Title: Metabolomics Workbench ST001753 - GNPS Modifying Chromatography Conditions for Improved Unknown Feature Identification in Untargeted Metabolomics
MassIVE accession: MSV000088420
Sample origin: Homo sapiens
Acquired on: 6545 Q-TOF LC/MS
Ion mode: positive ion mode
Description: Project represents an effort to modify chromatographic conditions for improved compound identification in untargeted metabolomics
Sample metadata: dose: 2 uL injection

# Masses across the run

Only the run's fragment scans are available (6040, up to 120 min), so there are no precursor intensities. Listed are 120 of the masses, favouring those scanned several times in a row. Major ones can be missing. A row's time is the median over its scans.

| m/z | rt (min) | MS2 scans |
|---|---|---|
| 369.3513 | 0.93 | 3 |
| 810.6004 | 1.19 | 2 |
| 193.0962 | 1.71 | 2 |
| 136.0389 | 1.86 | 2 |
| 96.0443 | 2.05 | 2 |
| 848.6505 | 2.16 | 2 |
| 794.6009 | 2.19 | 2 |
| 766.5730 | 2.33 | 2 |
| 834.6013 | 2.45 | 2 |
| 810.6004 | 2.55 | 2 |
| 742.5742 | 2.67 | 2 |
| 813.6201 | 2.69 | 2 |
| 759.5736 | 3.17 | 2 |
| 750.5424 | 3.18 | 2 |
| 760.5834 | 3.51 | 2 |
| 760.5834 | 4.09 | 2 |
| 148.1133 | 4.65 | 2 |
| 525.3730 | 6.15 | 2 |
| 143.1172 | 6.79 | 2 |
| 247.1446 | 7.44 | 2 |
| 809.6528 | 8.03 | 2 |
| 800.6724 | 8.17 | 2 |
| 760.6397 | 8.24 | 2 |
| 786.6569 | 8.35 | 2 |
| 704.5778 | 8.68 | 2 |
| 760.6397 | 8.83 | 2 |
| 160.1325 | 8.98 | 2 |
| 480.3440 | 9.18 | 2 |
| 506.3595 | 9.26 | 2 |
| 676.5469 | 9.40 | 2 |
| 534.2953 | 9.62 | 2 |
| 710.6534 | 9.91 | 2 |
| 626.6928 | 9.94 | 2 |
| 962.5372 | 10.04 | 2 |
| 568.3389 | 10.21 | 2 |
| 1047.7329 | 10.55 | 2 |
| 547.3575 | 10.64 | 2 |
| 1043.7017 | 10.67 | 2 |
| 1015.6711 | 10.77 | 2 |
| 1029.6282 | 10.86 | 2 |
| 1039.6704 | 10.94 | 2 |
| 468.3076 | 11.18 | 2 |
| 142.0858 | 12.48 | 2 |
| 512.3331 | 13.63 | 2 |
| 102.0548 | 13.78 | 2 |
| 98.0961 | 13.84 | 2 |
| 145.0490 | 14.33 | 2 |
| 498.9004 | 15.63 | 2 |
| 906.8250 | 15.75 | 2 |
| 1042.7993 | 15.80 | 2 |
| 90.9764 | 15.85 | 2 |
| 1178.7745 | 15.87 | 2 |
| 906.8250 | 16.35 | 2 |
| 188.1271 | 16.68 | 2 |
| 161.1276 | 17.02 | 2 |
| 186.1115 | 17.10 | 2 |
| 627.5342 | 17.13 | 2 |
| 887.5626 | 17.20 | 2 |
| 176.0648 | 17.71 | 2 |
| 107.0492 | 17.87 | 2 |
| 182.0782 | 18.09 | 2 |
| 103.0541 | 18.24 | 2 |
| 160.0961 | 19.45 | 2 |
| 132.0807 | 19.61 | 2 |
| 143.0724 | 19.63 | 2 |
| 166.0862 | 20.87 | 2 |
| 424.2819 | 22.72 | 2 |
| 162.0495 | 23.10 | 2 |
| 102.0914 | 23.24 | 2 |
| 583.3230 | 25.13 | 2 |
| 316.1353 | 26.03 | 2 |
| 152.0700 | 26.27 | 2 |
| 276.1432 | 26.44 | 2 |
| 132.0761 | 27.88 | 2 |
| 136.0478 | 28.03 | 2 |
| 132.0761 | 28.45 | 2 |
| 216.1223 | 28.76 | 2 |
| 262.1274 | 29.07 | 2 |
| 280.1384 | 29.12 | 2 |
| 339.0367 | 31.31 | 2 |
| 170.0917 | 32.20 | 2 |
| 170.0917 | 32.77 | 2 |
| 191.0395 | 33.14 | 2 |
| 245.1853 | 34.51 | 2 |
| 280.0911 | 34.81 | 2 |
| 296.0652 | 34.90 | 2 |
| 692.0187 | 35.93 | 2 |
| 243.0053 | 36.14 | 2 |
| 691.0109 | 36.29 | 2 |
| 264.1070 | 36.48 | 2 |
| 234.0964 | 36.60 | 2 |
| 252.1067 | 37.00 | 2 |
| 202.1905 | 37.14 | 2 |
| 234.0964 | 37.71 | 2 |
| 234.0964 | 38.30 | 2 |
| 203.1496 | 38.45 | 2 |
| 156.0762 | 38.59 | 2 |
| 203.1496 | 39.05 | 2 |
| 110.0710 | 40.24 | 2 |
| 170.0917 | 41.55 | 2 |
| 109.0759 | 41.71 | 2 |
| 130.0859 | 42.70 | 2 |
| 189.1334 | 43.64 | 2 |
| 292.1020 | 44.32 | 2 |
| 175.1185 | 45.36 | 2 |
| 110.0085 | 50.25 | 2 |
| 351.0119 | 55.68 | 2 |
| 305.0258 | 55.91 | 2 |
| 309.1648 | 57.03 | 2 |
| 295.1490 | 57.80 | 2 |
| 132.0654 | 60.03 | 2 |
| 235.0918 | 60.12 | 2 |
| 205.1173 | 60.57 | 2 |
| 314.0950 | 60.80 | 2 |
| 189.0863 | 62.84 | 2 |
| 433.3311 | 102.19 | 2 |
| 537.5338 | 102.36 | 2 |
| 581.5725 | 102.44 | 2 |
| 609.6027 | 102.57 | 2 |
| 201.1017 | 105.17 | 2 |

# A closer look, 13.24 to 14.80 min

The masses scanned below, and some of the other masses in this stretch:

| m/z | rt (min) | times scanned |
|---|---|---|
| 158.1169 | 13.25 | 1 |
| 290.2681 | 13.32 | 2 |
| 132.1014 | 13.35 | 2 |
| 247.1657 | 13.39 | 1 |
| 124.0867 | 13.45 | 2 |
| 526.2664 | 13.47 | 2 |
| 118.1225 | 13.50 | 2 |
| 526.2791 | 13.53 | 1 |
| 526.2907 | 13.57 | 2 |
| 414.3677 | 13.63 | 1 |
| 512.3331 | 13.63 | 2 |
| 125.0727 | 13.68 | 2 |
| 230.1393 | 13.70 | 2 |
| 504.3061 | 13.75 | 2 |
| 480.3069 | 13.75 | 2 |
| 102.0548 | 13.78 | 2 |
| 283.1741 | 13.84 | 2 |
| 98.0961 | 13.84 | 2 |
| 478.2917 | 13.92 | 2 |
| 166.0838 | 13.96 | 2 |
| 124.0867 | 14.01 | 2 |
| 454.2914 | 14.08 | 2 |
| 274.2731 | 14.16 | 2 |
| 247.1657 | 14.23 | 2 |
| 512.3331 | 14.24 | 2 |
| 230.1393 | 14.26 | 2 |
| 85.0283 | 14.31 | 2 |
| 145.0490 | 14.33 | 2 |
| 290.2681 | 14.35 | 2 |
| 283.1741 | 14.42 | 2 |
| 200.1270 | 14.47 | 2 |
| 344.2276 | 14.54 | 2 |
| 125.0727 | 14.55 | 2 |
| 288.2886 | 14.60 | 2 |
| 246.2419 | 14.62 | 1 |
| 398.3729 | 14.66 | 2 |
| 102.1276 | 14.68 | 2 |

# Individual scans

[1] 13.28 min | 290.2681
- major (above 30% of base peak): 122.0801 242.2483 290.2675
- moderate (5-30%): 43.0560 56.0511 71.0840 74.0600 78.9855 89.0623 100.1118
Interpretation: [M+H]+ of C16H35NO3; a weak lead is N,N-bis(2-hydroxyethyl)dodecan-1-amine oxide, CCCCCCCCCCCC[N+]([O-])(CCO)CCO or something close to it. Estimated probability 0.50. Class: Organonitrogen compounds.
Assigned peaks: 74.0600 C3H8NO+ | 100.1118 C6H14N+ | 122.0801 C4H12NO3+ | 242.2483 C15H32NO+ loss of CH4O2 | 290.2675 precursor
Possible structures for C16H35NO3 [M+H]+ (probability): N,N-bis(2-hydroxyethyl)dodecan-1-amine oxide, CCCCCCCCCCCC[N+]([O-])(CCO)CCO, p=0.38 | something else, p=0.62

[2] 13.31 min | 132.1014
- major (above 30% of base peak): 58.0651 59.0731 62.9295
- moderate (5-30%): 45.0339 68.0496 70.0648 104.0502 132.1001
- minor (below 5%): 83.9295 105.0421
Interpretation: Composition C6H14NO2+; not identified further. Estimated probability 1.00. Class: Carboxylic acids and derivatives.
Assigned peaks: 45.0339 C2H5O+ loss of C4H9NO | 58.0651 C3H8N+ loss of C3H6O2 | 68.0496 C4H6N+ | 70.0648 C4H8N+ loss of C2H6O2 | 132.1001 precursor
Possible structures (probability): Alanine betaine, CC(C(=O)[O-])[N+](C)(C)C as [M+H]+, p=0.11 | (2-methoxy-2-oxoethyl)-trimethylazanium, COC(=O)C[N+](C)(C)C as [M]+, p=0.08 | something else, p=0.81

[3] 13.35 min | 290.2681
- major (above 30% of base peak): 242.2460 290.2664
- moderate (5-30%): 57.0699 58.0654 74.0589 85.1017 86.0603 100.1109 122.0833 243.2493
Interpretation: Composition C16H36NO3+; not identified further. Estimated probability 0.90.
Assigned peaks: 57.0699 C4H9+ | 58.0654 C3H8N+ | 74.0589 C3H8NO+ | 85.1017 C6H13+ | 86.0603 C4H8NO+ | 100.1109 C6H14N+ | 242.2460 C15H32NO+ loss of CH4O2 | 290.2664 precursor
Possible structures for C16H32O3 [M+NH4]+ (probability): hydroxyhexadecanoate, CCCCCCCCCCCCCCC(O)C(=O)O, p=0.10 | something else, p=0.90

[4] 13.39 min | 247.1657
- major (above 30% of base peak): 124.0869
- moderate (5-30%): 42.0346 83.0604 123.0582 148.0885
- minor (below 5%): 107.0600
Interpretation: Composition C12H19N6+; not identified further. Estimated probability 0.94.
Assigned peaks: 42.0346 C2H4N+ | 83.0604 C4H7N2+ | 124.0869 C6H10N3+

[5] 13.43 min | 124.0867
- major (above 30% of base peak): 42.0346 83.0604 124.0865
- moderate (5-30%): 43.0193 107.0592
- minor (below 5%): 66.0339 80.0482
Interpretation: Composition C6H10N3+; not identified further. Estimated probability 1.00.
Assigned peaks: 42.0346 C2H4N+ loss of C4H6N2 | 83.0604 C4H7N2+ loss of C2H3N | 107.0592 C6H7N2+ loss of NH3 | 124.0865 precursor

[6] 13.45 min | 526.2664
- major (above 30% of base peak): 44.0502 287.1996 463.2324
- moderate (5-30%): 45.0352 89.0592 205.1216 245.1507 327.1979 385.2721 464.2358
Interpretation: By mass alone: 89.0592 C4H9O2+, 44.0502 C2H6N+. Commonly read as 89.0592 (polyethylene glycol unit), though other structures fit. No formula scored well. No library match.

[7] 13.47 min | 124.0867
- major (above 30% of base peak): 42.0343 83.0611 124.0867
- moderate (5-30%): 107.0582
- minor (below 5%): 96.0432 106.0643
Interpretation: Composition C6H10N3+; not identified further. Estimated probability 1.00.
Assigned peaks: 42.0343 C2H4N+ loss of C4H6N2 | 83.0611 C4H7N2+ loss of C2H3N | 124.0867 precursor

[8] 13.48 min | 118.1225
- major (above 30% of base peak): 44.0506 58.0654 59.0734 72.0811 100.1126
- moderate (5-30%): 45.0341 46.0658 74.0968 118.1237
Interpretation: Likely N,N-Diethylethanolamine, CCN(CC)CCO (C6H15NO, [M+H]+). Estimated probability 0.80.
Assigned peaks: 45.0341 C2H5O+ loss of C4H11N | 46.0658 C2H8N+ loss of C4H8O | 58.0654 C3H8N+ loss of C3H8O | 72.0811 C4H10N+ loss of C2H6O | 74.0968 C4H12N+ loss of C2H4O | 100.1126 C6H14N+ loss of H2O | 118.1237 precursor
Possible structures for C6H15NO [M+H]+ (probability): N,N-Diethylethanolamine, CCN(CC)CCO, p=0.80 | something else, p=0.20

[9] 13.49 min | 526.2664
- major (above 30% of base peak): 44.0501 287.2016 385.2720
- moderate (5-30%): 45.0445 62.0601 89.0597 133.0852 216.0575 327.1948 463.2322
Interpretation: By mass alone: 89.0597 C4H9O2+, 62.0601 C2H8NO+, 44.0501 C2H6N+. Commonly read as 89.0597 (polyethylene glycol unit), though other structures fit. No formula scored well. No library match.

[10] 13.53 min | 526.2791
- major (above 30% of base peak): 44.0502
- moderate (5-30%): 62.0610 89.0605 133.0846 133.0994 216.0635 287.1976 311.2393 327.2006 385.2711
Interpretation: By mass alone: 89.0605 C4H9O2+, 62.0610 C2H8NO+, 44.0502 C2H6N+. No formula scored well. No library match.

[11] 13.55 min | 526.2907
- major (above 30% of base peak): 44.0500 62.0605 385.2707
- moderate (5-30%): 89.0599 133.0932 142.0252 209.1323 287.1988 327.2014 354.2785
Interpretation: Level 3: LPE 22:6 | C27H44NO7P | [M+H]+.
Assigned peaks: 44.0500 C2H6N+ | 62.0605 C2H8NO+ | 142.0252 C2H9NO4P+ | 209.1323 C16H17+ | 287.1988 C19H27O2+

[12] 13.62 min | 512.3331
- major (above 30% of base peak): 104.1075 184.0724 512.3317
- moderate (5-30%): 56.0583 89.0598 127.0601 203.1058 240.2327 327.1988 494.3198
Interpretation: A weak lead: LPC 16:0;O, C24H50NO8P, [M+H]+. Estimated probability 0.93.
Assigned peaks: 89.0598 C4H9O2+ | 104.1075 C5H14NO+ | 184.0724 C5H15NO4P+ | 203.1058 C13H15O2+ | 240.2327 C15H30NO+ | 512.3317 precursor

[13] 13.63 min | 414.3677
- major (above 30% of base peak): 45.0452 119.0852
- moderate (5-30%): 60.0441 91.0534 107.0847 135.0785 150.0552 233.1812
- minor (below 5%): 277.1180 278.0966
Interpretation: By mass alone: 119.0852 C9H11+, 107.0847 C8H11+, 91.0534 C7H7+, 60.0441 C2H6NO+. Ranked ion formulas (unconfirmed): C23H48N3O3+ 0.44. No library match.

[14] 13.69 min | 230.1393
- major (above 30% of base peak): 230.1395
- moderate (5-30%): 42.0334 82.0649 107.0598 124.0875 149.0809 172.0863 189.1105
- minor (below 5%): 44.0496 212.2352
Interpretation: Composition C12H16N5+; not identified further. Estimated probability 0.94. Class: Diazines.
Assigned peaks: 42.0334 C2H4N+ | 44.0496 C2H6N+ | 82.0649 C5H8N+ | 107.0598 C6H7N2+ | 124.0875 C6H10N3+ | 149.0809 C7H9N4+ loss of C5H7N | 172.0863 C10H10N3+ loss of C2H6N2 | 230.1395 precursor

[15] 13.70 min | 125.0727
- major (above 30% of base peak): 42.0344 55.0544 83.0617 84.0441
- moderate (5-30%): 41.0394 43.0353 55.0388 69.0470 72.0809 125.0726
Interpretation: Composition C6H9N2O+; not identified further. Estimated probability 0.91.
Assigned peaks: 41.0394 C3H5+ loss of C3H4N2O | 42.0344 C2H4N+ loss of C4H5NO | 55.0544 C4H7+ loss of C2H2N2O | 84.0441 C4H6NO+ loss of C2H3N

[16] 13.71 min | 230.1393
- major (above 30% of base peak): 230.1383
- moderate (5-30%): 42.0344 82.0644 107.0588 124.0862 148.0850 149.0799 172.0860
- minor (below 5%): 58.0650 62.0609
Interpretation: Composition C12H16N5+; not identified further. Estimated probability 0.94.
Assigned peaks: 42.0344 C2H4N+ | 58.0650 C3H8N+ | 82.0644 C5H8N+ | 124.0862 C6H10N3+ | 172.0860 C10H10N3+ loss of C2H6N2 | 230.1383 precursor

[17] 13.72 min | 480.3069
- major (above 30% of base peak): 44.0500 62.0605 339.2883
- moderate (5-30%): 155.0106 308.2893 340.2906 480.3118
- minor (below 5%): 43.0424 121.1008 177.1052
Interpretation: Fragments are those of a lysophosphatidylethanolamine. Mass fits LPE 18:1, C23H46NO7P, as [M+H]+.
Assigned peaks: 44.0500 C2H6N+ | 62.0605 C2H8NO+ | 121.1008 C9H13+ | 155.0106 C3H8O5P+ | 339.2883 C21H39O3+ | 480.3118 precursor

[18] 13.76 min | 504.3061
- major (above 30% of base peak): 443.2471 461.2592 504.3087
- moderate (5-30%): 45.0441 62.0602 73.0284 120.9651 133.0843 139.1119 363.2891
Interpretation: Composition C23H48NNaO7P+; not identified further. A better scan would help confirm this. Much of the strong signal is not assigned to this ion.

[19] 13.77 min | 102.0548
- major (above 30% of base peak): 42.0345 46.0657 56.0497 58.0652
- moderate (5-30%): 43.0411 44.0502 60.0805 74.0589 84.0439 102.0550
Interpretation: C4H8NO2+; most likely C4H7NO2 as [M+H]+. No structure assigned. Estimated probability 0.91.
Assigned peaks: 42.0345 C2H4N+ loss of C2H4O2 | 44.0502 C2H6N+ loss of C2H2O2 | 46.0657 C2H8N+ loss of C2O2 | 56.0497 C3H6N+ loss of CH2O2 | 58.0652 C3H8N+ loss of CO2 | 74.0589 C3H8NO+ loss of CO | 84.0439 C4H6NO+ loss of H2O | 102.0550 precursor
Possible structures for C4H7NO2 [M+H]+ (probability): 3-(dimethylamino)oxiran-2-one, CN(C)C1OC1=O, p=0.10 | 1-methylaziridine-2-carboxylic acid, CN1CC1C(=O)O, p=0.07 | something else, p=0.83

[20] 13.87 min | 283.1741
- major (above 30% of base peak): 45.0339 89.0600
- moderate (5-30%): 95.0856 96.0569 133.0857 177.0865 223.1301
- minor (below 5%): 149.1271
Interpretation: [M+H]+ of C12H26O7; best candidate, uncertain: Hexaethylene glycol, OCCOCCOCCOCCOCCOCCO. Estimated probability 0.68. Class: Organooxygen compounds.
Assigned peaks: 45.0339 C2H5O+ | 89.0600 C4H9O2+ | 95.0856 C7H11+ | 133.0857 C6H13O3+
Possible structures for C12H26O7 [M+H]+ (probability): Hexaethylene glycol, OCCOCCOCCOCCOCCOCCO, p=0.68 | something else, p=0.32

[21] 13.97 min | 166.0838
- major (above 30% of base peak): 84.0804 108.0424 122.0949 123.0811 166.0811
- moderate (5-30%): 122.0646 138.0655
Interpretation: Precursor loses CO2 to 122.0949. By mass alone: 138.0655 C6H8N3O+, 84.0804 C5H10N+. Commonly read as 84.0804 (lysine or pipecolate immonium), though other structures fit. No formula scored well. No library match.

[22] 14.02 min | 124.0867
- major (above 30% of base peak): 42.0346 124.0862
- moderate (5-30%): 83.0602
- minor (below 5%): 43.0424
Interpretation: C6H10N3+; most likely C6H9N3 as [M+H]+. No structure assigned. Estimated probability 0.86.
Assigned peaks: 42.0346 C2H4N+ loss of C4H6N2 | 83.0602 C4H7N2+ loss of C2H3N | 124.0862 precursor
Possible structures for C6H9N3 [M+H]+ (probability): 2,4,6-trimethyl-1,3,5-triazine, Cc1nc(C)nc(C)n1, p=0.16 | something else, p=0.84

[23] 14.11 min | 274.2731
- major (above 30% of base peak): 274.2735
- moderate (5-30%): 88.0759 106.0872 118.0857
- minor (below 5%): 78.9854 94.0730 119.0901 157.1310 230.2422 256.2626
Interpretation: Composition C16H36NO2+; not identified further. Estimated probability 0.99.
Assigned peaks: 88.0759 C4H10NO+ | 118.0857 C5H12NO2+ | 256.2626 C16H34NO+ loss of H2O | 274.2735 precursor

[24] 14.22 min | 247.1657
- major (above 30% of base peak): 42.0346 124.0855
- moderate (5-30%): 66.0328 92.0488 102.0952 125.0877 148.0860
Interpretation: Tentative composition C12H19N6+. Another ion of the same compound would help confirm this.

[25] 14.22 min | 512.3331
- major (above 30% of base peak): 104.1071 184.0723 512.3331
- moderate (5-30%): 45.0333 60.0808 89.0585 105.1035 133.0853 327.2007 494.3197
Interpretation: A weak lead: LPC 16:0;O, C24H50NO8P, [M+H]+. A better scan would help confirm this. Estimated probability 0.69.
Assigned peaks: 45.0333 C2H5O+ | 60.0808 C3H10N+ | 89.0585 C4H9O2+ | 104.1071 C5H14NO+ | 133.0853 C6H13O3+ | 184.0723 C5H15NO4P+ | 512.3331 precursor

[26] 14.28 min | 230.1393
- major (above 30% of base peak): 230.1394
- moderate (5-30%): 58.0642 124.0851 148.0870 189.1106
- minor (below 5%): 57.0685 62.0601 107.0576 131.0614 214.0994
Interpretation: Composition C12H16N5+; not identified further. A better scan would help confirm this.

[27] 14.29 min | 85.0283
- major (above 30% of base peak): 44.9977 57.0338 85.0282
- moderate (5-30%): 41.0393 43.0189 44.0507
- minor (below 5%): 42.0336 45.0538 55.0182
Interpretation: Tentative composition C4H5O2+. May be an in-source fragment. Estimated probability 0.86.
Assigned peaks: 41.0393 C3H5+ loss of CO2 | 44.9977 CHO2+ loss of C3H4 | 55.0182 C3H3O+ loss of CH2O | 57.0338 C3H5O+ loss of CO | 85.0282 precursor

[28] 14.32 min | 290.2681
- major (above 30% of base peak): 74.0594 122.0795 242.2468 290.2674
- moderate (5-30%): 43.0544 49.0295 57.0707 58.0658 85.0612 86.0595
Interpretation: [M+H]+ of C16H35NO3; a weak lead is N,N-bis(2-hydroxyethyl)dodecan-1-amine oxide, CCCCCCCCCCCC[N+]([O-])(CCO)CCO or something close to it. Estimated probability 0.53.
Assigned peaks: 43.0544 C3H7+ | 57.0707 C4H9+ | 58.0658 C3H8N+ | 74.0594 C3H8NO+ | 86.0595 C4H8NO+ | 242.2468 C15H32NO+ loss of CH4O2 | 290.2674 precursor

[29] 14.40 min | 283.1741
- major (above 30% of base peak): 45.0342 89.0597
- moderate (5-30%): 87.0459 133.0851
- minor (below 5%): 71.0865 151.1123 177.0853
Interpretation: [M+H]+ of C12H26O7; best candidate, uncertain: Hexaethylene glycol, OCCOCCOCCOCCOCCOCCO. Estimated probability 0.69.
Assigned peaks: 45.0342 C2H5O+ | 89.0597 C4H9O2+ | 133.0851 C6H13O3+ | 151.1123 C10H15O+
Possible structures for C12H26O7 [M+H]+ (probability): Hexaethylene glycol, OCCOCCOCCOCCOCCOCCO, p=0.69 | something else, p=0.31

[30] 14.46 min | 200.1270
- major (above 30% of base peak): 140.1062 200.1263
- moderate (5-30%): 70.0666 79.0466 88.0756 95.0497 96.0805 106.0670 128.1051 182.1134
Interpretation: C10H18NO3+; most likely C10H17NO3 as [M+H]+. No structure assigned. Estimated probability 0.74.
Assigned peaks: 88.0756 C4H10NO+ | 95.0497 C6H7O+ | 96.0805 C6H10N+ | 140.1062 C8H14NO+ loss of C2H4O2 | 200.1263 precursor

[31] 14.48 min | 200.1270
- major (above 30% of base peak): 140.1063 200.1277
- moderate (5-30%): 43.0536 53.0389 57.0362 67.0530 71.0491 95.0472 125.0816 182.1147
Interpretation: Composition C10H18NO3+; not identified further. A better scan would help confirm this. Estimated probability 0.97.
Assigned peaks: 43.0536 C3H7+ | 53.0389 C4H5+ | 71.0491 C4H7O+ | 140.1063 C8H14NO+ loss of C2H4O2 | 200.1277 precursor

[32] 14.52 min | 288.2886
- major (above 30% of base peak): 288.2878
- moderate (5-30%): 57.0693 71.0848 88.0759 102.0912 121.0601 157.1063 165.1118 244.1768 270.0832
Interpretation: Composition C17H38NO2+; not identified further. Estimated probability 0.94.
Assigned peaks: 57.0693 C4H9+ | 71.0848 C5H11+ | 88.0759 C4H10NO+ | 102.0912 C5H12NO+ | 288.2878 precursor
Possible structures for C17H34O2 [M+NH4]+ (probability): Methyl hexadecanoate, CCCCCCCCCCCCCCCC(=O)OC, p=0.29 | FA 17:0, CCCCCCCCCCCCCCCCC(=O)O, p=0.16 | something else, p=0.55

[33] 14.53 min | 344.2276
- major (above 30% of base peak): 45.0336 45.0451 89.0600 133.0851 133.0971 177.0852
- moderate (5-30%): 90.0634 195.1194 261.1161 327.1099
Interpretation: By mass alone: 89.0600 C4H9O2+, 45.0336 C2H5O+. Commonly read as 89.0600 (polyethylene glycol unit), though other structures fit. No formula scored well. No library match.

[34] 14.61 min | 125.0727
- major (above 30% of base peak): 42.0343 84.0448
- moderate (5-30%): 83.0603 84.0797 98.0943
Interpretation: By mass alone: 84.0448 C4H6NO+, 83.0603 C4H7N2+, 42.0343 C2H4N+. Commonly read as 84.0448 (glutamate or glutamine fragment), though other structures fit. No formula scored well. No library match.

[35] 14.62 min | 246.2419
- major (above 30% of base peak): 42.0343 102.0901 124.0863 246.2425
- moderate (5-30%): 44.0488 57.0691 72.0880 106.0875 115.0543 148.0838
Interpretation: C14H32NO2+; most likely C14H31NO2 as [M+H]+. No structure assigned.

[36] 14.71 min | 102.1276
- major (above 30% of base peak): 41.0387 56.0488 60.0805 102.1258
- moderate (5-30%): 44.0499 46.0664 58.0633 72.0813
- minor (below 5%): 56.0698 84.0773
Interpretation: C6H16N+; most likely C6H15N as [M+H]+. No structure assigned.

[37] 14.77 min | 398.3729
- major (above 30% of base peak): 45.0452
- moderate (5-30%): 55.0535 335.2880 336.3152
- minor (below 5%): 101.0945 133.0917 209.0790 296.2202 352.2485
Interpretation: By mass alone: 55.0535 C4H7+. Ranked ion formulas (unconfirmed): C23H48N3O2+ 0.33. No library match.

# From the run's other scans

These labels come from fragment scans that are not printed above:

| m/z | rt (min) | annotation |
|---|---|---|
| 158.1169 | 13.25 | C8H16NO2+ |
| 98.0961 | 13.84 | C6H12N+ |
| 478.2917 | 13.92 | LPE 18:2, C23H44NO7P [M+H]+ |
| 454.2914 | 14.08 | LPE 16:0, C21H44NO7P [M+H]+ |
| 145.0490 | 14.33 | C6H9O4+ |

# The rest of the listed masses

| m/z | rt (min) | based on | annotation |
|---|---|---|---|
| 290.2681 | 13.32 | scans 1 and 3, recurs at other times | tentatively N,N-bis(2-hydroxyethyl)dodecan-1-amine oxide or an isomer, C16H35NO3 [M+H]+, usually a lab contaminant (perhaps background, or a peak's tail) |
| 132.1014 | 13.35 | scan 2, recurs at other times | C6H14NO2+ (perhaps background, or a peak's tail) |
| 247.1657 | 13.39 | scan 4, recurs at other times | C12H19N6+ (perhaps background, or a peak's tail) |
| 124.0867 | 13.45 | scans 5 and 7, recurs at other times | C6H10N3+ (perhaps background, or a peak's tail) |
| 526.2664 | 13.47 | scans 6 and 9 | unknown |
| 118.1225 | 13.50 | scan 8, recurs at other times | likely N,N-Diethylethanolamine, C6H15NO [M+H]+, usually a lab contaminant (perhaps background, or a peak's tail) |
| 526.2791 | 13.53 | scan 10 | unknown |
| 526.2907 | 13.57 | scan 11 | LPE 22:6, C27H44NO7P [M+H]+ |
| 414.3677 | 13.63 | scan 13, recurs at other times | unknown (perhaps background, or a peak's tail) |
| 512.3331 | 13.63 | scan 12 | tentatively LPC 16:0;O, C24H50NO8P [M+H]+ |
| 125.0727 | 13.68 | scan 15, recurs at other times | C6H9N2O+ (perhaps background, or a peak's tail) |
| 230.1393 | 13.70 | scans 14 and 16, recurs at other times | C12H16N5+ (perhaps background, or a peak's tail) |
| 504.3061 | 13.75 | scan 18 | probably C23H48NNaO7P+ (the spectrum may be mixed) |
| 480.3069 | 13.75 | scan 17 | LPE 18:1, C23H46NO7P [M+H]+ |
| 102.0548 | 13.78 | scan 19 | probably C4H7NO2 [M+H]+ |
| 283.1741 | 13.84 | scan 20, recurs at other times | tentatively Hexaethylene glycol, C12H26O7 [M+H]+, usually a lab contaminant (perhaps background, or a peak's tail) |
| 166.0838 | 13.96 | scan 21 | unknown |
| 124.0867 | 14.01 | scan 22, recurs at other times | probably C6H9N3 [M+H]+ (perhaps background, or a peak's tail) |
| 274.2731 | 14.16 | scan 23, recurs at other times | C16H36NO2+ (perhaps background, or a peak's tail) |
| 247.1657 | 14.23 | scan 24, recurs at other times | tentatively C12H19N6+ (perhaps background, or a peak's tail) |
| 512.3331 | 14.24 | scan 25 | tentatively LPC 16:0;O, C24H50NO8P [M+H]+ |
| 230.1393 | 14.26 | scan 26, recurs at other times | probably C12H16N5+ (perhaps background, or a peak's tail) |
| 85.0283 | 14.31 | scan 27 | tentatively C4H5O2+ |
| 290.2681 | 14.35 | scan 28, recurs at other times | tentatively N,N-bis(2-hydroxyethyl)dodecan-1-amine oxide or an isomer, C16H35NO3 [M+H]+, usually a lab contaminant (perhaps background, or a peak's tail) |
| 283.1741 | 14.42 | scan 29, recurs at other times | tentatively Hexaethylene glycol, C12H26O7 [M+H]+, usually a lab contaminant (perhaps background, or a peak's tail) |
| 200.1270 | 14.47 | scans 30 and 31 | probably C10H17NO3 [M+H]+ |
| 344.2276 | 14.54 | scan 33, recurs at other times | unknown (perhaps background, or a peak's tail) |
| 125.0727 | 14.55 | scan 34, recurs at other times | unknown (perhaps background, or a peak's tail) |
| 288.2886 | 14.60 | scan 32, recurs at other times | C17H38NO2+ (perhaps background, or a peak's tail) |
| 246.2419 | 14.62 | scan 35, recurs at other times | probably C14H31NO2 [M+H]+ (perhaps background, or a peak's tail) |
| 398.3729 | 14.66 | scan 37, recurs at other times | unknown (perhaps background, or a peak's tail) |
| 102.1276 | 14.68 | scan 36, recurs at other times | probably C6H15N [M+H]+ (perhaps background, or a peak's tail) |